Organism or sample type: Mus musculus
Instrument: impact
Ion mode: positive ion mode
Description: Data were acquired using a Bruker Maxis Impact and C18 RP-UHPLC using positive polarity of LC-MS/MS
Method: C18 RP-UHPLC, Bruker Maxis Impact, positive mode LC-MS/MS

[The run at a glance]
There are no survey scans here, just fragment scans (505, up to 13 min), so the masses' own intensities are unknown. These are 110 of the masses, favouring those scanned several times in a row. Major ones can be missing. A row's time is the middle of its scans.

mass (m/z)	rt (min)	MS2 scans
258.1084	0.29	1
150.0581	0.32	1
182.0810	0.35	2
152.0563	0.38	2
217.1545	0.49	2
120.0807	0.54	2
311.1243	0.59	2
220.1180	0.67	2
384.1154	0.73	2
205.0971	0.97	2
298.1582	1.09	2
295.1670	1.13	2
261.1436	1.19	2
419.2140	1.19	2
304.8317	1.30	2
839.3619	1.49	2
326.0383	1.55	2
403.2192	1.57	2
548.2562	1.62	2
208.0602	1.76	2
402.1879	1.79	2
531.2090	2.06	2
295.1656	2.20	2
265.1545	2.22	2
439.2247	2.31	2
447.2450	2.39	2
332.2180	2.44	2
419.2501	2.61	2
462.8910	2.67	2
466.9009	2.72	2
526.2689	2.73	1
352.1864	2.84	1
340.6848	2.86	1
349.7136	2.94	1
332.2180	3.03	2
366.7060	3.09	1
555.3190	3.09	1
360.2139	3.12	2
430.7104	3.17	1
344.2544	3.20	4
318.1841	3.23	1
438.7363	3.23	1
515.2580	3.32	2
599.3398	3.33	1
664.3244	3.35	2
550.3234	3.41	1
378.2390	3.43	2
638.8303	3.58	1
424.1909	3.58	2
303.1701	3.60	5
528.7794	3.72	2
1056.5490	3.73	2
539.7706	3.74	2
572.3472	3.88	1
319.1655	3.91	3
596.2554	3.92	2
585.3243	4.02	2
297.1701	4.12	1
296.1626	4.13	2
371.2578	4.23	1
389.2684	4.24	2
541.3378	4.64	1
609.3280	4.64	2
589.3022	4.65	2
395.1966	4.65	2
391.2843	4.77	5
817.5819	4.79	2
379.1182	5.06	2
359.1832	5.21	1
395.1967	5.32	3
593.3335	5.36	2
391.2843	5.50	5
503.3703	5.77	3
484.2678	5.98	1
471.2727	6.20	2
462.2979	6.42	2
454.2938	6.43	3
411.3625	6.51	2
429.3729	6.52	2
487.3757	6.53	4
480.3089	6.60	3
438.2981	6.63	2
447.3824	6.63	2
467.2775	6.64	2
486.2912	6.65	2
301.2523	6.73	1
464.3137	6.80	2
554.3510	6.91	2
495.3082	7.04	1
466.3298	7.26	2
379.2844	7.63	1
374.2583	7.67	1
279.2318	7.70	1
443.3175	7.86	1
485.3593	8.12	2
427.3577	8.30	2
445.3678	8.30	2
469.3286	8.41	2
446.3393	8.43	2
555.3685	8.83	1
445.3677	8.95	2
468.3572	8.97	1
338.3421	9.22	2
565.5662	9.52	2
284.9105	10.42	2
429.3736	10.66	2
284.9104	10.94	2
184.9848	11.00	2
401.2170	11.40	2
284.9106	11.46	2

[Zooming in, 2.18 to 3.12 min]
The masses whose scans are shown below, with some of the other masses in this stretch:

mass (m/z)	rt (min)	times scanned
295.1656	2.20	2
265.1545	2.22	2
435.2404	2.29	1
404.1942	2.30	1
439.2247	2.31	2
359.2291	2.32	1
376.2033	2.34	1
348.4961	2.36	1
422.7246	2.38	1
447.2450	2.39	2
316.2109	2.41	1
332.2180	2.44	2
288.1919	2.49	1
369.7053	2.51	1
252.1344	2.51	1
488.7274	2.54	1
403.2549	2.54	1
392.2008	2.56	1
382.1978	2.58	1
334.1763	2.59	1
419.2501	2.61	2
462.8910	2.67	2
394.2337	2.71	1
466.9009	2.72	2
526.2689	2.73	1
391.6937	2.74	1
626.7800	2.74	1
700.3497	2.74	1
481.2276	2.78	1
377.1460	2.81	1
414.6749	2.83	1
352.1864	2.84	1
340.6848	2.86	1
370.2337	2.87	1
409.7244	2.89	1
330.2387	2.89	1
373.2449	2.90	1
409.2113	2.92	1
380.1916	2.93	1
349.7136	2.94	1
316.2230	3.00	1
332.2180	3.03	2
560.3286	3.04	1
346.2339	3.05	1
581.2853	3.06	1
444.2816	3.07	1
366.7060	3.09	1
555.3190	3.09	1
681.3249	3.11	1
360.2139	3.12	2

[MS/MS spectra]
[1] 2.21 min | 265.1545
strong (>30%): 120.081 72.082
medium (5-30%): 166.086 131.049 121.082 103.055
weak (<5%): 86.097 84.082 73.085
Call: Ion C14H21N2O3+, likely [M+H]+ of C14H20N2O3; structure open. Confidence 1.00. Likely class: Carboxylic acids and derivatives.
Structure candidates for C14H20N2O3 [M+H]+, most likely first: 0.10 Valylphenylalanine, CC(C)C(N)C(=O)NC(Cc1ccccc1)C(=O)O; 0.90 none of these

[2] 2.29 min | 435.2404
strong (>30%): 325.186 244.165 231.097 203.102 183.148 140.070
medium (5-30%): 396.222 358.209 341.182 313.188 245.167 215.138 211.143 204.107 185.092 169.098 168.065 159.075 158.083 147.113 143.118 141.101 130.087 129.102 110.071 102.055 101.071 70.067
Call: Probably not a sample metabolite as such: magnesium adduct ion, MgC15H38N3O8Na+. Confidence 0.59.

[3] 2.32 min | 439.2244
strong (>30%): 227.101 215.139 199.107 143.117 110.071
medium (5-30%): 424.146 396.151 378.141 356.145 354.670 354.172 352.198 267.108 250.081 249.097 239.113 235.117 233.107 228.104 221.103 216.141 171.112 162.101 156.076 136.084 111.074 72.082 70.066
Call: Fragments with one fitting formula: 156.076 C6H10N3O2+, 143.117 C7H15N2O+, 110.071 C5H8N3+. Often a marker: 110.071 (histidine immonium); isomers are possible.

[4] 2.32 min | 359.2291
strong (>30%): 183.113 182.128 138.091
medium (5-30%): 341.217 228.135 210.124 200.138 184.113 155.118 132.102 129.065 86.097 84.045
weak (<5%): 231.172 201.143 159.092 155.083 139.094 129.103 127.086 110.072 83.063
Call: [M+H]+ of C16H30N4O5; a weak lead is Gln-Val-Leu, CC(C)CC(NC(=O)C(NC(=O)C(N)CCC(N)=O)C(C)C)C(=O)O or something close to it. Confidence 0.52. Likely class: Carboxylic acids and derivatives.
Structure candidates for C16H30N4O5 [M+H]+, most likely first: 0.37 Gln-Val-Leu, CC(C)CC(NC(=O)C(NC(=O)C(N)CCC(N)=O)C(C)C)C(=O)O; 0.11 Gln-Val-Ile, CCC(C)C(NC(=O)C(NC(=O)C(N)CCC(N)=O)C(C)C)C(=O)O; 0.52 none of these

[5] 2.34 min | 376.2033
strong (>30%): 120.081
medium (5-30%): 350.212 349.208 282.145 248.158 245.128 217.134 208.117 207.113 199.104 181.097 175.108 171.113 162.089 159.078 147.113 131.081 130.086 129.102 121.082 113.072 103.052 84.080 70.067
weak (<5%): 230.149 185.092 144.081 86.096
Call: Fragments with one fitting formula: 171.113 C8H15N2O2+, 147.113 C6H15N2O2+, 130.086 C6H12NO2+, 129.102 C6H13N2O+, 120.081 C8H10N+. Often a marker: 120.081 (phenylalanine immonium); isomers are possible.

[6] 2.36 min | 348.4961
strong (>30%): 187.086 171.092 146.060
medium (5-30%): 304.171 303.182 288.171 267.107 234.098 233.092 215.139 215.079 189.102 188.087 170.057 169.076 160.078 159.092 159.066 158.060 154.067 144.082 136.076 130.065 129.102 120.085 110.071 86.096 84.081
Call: Fragments with one fitting formula: 136.076 C8H10NO+, 130.065 C9H8N+, 129.102 C6H13N2O+, 110.071 C5H8N3+, 86.096 C5H12N+. Often a marker: 130.065 (indole methylene), 110.071 (histidine immonium); isomers are possible.

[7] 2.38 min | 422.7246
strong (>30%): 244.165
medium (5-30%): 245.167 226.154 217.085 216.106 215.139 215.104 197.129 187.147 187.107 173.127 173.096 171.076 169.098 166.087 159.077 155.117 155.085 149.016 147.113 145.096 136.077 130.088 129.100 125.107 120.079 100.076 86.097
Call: Fragments with one fitting formula: 171.076 C7H11N2O3+, 155.085 C12H11+, 125.107 C7H13N2+, 100.076 C5H10NO+.

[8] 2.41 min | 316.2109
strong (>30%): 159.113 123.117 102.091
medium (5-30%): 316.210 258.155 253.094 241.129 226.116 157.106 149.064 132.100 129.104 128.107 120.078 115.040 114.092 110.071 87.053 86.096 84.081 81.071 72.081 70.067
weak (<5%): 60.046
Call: Ion C16H30NO5+, likely [M+H]+ of C16H29NO5; structure open. A better scan would help confirm this. Confidence 0.78.
Structure candidates for C16H29NO5 [M+H]+, most likely first: 0.09 COC(=O)CCC(=O)OCCN1C(C)(C)CC(O)CC1(C)C; 0.03 CC1(C)CC(OC(=O)CCCC(=O)O)CC(C)(C)N1CCO (in silico); 0.88 none of these

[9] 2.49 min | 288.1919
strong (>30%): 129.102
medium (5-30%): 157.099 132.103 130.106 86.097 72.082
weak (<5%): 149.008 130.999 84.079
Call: Ion C13H26N3O4+, likely [M+H]+ of C13H25N3O4; structure open. A better scan would help confirm this. Confidence 0.71.
Structure candidates for C13H25N3O4 [M+H]+, most likely first: 0.08 Gly-Val-Leu, CC(C)CC(NC(=O)C(NC(=O)CN)C(C)C)C(=O)O; 0.05 Gly-Val-Ile, CCC(C)C(NC(=O)C(NC(=O)CN)C(C)C)C(=O)O; 0.04 Gly-Ile-Val, CCC(C)C(NC(=O)CN)C(=O)NC(C(=O)O)C(C)C; 0.83 none of these

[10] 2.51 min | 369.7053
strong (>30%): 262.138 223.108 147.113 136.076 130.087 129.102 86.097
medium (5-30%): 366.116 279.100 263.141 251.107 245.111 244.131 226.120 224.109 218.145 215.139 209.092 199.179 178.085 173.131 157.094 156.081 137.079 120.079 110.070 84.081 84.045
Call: Fragments with one fitting formula: 156.081 C11H10N+, 147.113 C6H15N2O2+, 136.076 C8H10NO+, 130.087 C6H12NO2+, 84.081 C5H10N+. Often a marker: 136.076 (tyrosine immonium), 84.081 (lysine or pipecolate immonium); isomers are possible.

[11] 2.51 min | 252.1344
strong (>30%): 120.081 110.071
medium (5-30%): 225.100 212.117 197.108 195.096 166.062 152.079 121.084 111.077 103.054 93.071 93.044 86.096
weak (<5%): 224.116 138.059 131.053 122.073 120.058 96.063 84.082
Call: Formula candidates: C12H18N3O3+ 0.53. Fragments with one fitting formula: 120.081 C8H10N+, 110.071 C5H8N3+, 103.054 C8H7+, 86.096 C5H12N+. Often a marker: 120.081 (phenylalanine immonium), 110.071 (histidine immonium); isomers are possible.

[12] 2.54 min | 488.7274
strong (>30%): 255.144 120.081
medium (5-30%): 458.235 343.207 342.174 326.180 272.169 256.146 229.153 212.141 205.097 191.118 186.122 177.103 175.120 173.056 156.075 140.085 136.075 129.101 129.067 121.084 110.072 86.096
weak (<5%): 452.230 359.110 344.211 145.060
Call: Fragments with one fitting formula: 120.081 C8H10N+, 86.096 C5H12N+. Often a marker: 120.081 (phenylalanine immonium); isomers are possible.

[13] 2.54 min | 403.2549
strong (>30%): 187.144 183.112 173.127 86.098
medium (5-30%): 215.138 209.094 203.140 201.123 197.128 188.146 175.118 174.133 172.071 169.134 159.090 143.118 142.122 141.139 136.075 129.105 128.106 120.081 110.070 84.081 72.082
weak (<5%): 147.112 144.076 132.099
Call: Ion C18H35N4O6+, likely [M+H]+ of C18H34N4O6; structure open. Confidence 0.90.

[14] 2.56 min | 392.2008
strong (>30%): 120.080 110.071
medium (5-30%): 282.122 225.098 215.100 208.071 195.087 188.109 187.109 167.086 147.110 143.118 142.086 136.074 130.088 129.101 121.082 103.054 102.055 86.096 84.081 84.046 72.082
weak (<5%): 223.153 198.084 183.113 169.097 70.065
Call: Fragments with one fitting formula: 120.080 C8H10N+, 110.071 C5H8N3+, 103.054 C8H7+, 86.096 C5H12N+, 84.081 C5H10N+. Often a marker: 120.080 (phenylalanine immonium), 110.071 (histidine immonium); isomers are possible.

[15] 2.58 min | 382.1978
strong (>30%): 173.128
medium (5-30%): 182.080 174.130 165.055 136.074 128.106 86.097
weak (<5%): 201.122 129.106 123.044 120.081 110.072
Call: Ion C18H28N3O6+, likely [M+H]+ of C18H27N3O6; structure open. Confidence 0.97. Likely class: Polypeptides.

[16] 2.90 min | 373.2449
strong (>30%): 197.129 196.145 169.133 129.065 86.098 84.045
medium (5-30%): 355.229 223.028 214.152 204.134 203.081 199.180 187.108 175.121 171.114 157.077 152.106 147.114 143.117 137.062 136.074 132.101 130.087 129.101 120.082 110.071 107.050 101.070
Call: Ion C17H33N4O5+, likely [M+H]+ of C17H32N4O5; structure open. Confidence 0.95.

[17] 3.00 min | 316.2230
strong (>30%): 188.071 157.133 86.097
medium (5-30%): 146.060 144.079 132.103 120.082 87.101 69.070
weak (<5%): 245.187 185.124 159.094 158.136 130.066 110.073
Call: Ion C15H30N3O4+, likely [M+H]+ of C15H29N3O4; structure open. Confidence 0.96.
Structure candidates for C15H29N3O4 [M+H]+, most likely first: 0.13 Leu-Ala-Leu, CC(C)CC(N)C(=O)NC(C)C(=O)NC(CC(C)C)C(=O)O; 0.04 Leu-Ala-Ile, CCC(C)C(NC(=O)C(C)NC(=O)C(N)CC(C)C)C(=O)O; 0.04 Ile-Ala-Leu, CCC(C)C(N)C(=O)NC(C)C(=O)NC(CC(C)C)C(=O)O; 0.03 Ile-Ala-Ile, CCC(C)C(N)C(=O)NC(C)C(=O)NC(C(=O)O)C(C)CC; 0.76 none of these

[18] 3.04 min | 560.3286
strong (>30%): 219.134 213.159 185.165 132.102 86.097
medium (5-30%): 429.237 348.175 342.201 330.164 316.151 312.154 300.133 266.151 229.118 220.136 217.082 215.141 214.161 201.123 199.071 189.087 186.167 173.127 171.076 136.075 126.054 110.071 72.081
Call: Ion C25H46N5O9+, likely [M+H]+ of C25H45N5O9; structure open. Confidence 0.97.

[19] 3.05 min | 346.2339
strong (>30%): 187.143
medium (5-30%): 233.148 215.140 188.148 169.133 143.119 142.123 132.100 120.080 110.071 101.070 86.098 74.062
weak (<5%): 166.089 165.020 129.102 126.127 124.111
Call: Ion C16H32N3O5+, likely [M+H]+ of C16H31N3O5; structure open. Confidence 0.91.

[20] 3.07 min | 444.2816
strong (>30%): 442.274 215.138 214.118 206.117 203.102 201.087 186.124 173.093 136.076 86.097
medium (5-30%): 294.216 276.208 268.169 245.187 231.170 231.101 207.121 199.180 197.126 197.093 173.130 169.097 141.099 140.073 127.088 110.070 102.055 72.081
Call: Ion C20H38N5O6+, likely [M+H]+ of C20H37N5O6; structure open. Confidence 0.88.

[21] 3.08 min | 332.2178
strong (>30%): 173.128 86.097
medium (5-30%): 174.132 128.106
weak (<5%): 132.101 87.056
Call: Ion C15H30N3O5+, likely [M+H]+ of C15H29N3O5; structure open. Confidence 0.98. Likely class: Carboxylic acids and derivatives.
Structure candidates for C15H29N3O5 [M+H]+, most likely first: 0.16 Ser-Ile-Ile, CCC(C)C(NC(=O)C(NC(=O)C(N)CO)C(C)CC)C(=O)O; 0.10 Ser-Ile-Leu, CCC(C)C(NC(=O)C(N)CO)C(=O)NC(CC(C)C)C(=O)O; 0.04 Ser-Leu-Leu, CC(C)CC(NC(=O)C(CC(C)C)NC(=O)C(N)CO)C(=O)O; 0.04 Ser-Leu-Ile, CCC(C)C(NC(=O)C(CC(C)C)NC(=O)C(N)CO)C(=O)O; 0.66 none of these

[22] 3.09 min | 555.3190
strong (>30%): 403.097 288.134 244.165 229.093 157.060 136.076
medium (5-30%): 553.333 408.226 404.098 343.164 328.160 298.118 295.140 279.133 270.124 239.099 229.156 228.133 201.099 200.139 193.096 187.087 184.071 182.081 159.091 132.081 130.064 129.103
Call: Fragments with one fitting formula: 159.091 C10H11N2+, 157.060 C6H9N2O3+, 136.076 C8H10NO+, 132.081 C9H10N+. Often a marker: 159.091 (tryptophan immonium), 136.076 (tyrosine immonium); isomers are possible.

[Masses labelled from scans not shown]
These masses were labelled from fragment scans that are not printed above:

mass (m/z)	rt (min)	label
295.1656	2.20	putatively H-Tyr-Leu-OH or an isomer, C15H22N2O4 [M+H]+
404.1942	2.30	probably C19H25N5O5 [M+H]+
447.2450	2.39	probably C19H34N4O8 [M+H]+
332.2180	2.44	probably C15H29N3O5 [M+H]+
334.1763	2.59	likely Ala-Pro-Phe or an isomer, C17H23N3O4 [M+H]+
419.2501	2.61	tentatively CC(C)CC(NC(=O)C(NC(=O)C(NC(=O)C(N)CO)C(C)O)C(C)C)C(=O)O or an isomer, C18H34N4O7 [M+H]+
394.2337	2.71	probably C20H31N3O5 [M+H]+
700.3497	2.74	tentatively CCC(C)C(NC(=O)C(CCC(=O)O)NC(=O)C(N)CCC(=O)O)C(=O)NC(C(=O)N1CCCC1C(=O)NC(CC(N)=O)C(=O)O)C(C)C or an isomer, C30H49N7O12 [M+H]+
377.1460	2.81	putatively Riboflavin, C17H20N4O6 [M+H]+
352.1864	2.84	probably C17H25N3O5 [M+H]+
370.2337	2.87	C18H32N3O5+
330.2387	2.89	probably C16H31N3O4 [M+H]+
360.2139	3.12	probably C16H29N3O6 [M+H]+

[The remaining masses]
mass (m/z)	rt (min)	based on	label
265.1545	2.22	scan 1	probably C14H20N2O3 [M+H]+
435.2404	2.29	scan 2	probably a magnesium adduct ion
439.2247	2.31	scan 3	unknown
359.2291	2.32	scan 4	tentatively Gln-Val-Leu or an isomer, C16H30N4O5 [M+H]+
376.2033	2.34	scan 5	unknown
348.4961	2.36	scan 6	unknown
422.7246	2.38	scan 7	unknown
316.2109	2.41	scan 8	probably C16H29NO5 [M+H]+
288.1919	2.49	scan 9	probably C13H25N3O4 [M+H]+
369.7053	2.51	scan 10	unknown
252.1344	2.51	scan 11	unknown
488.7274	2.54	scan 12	unknown
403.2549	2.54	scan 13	probably C18H34N4O6 [M+H]+
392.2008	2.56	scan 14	unknown
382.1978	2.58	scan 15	probably C18H27N3O6 [M+H]+
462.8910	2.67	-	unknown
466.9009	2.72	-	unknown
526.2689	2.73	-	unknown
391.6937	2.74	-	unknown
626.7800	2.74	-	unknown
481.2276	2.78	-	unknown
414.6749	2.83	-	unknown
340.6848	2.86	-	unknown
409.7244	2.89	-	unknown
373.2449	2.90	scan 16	probably C17H32N4O5 [M+H]+
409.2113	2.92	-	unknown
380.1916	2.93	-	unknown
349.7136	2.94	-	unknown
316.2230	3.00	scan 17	probably C15H29N3O4 [M+H]+
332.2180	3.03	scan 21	probably C15H29N3O5 [M+H]+
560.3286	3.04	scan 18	probably C25H45N5O9 [M+H]+
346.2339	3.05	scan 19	probably C16H31N3O5 [M+H]+
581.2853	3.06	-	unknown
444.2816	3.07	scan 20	probably C20H37N5O6 [M+H]+
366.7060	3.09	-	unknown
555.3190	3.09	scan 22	unknown
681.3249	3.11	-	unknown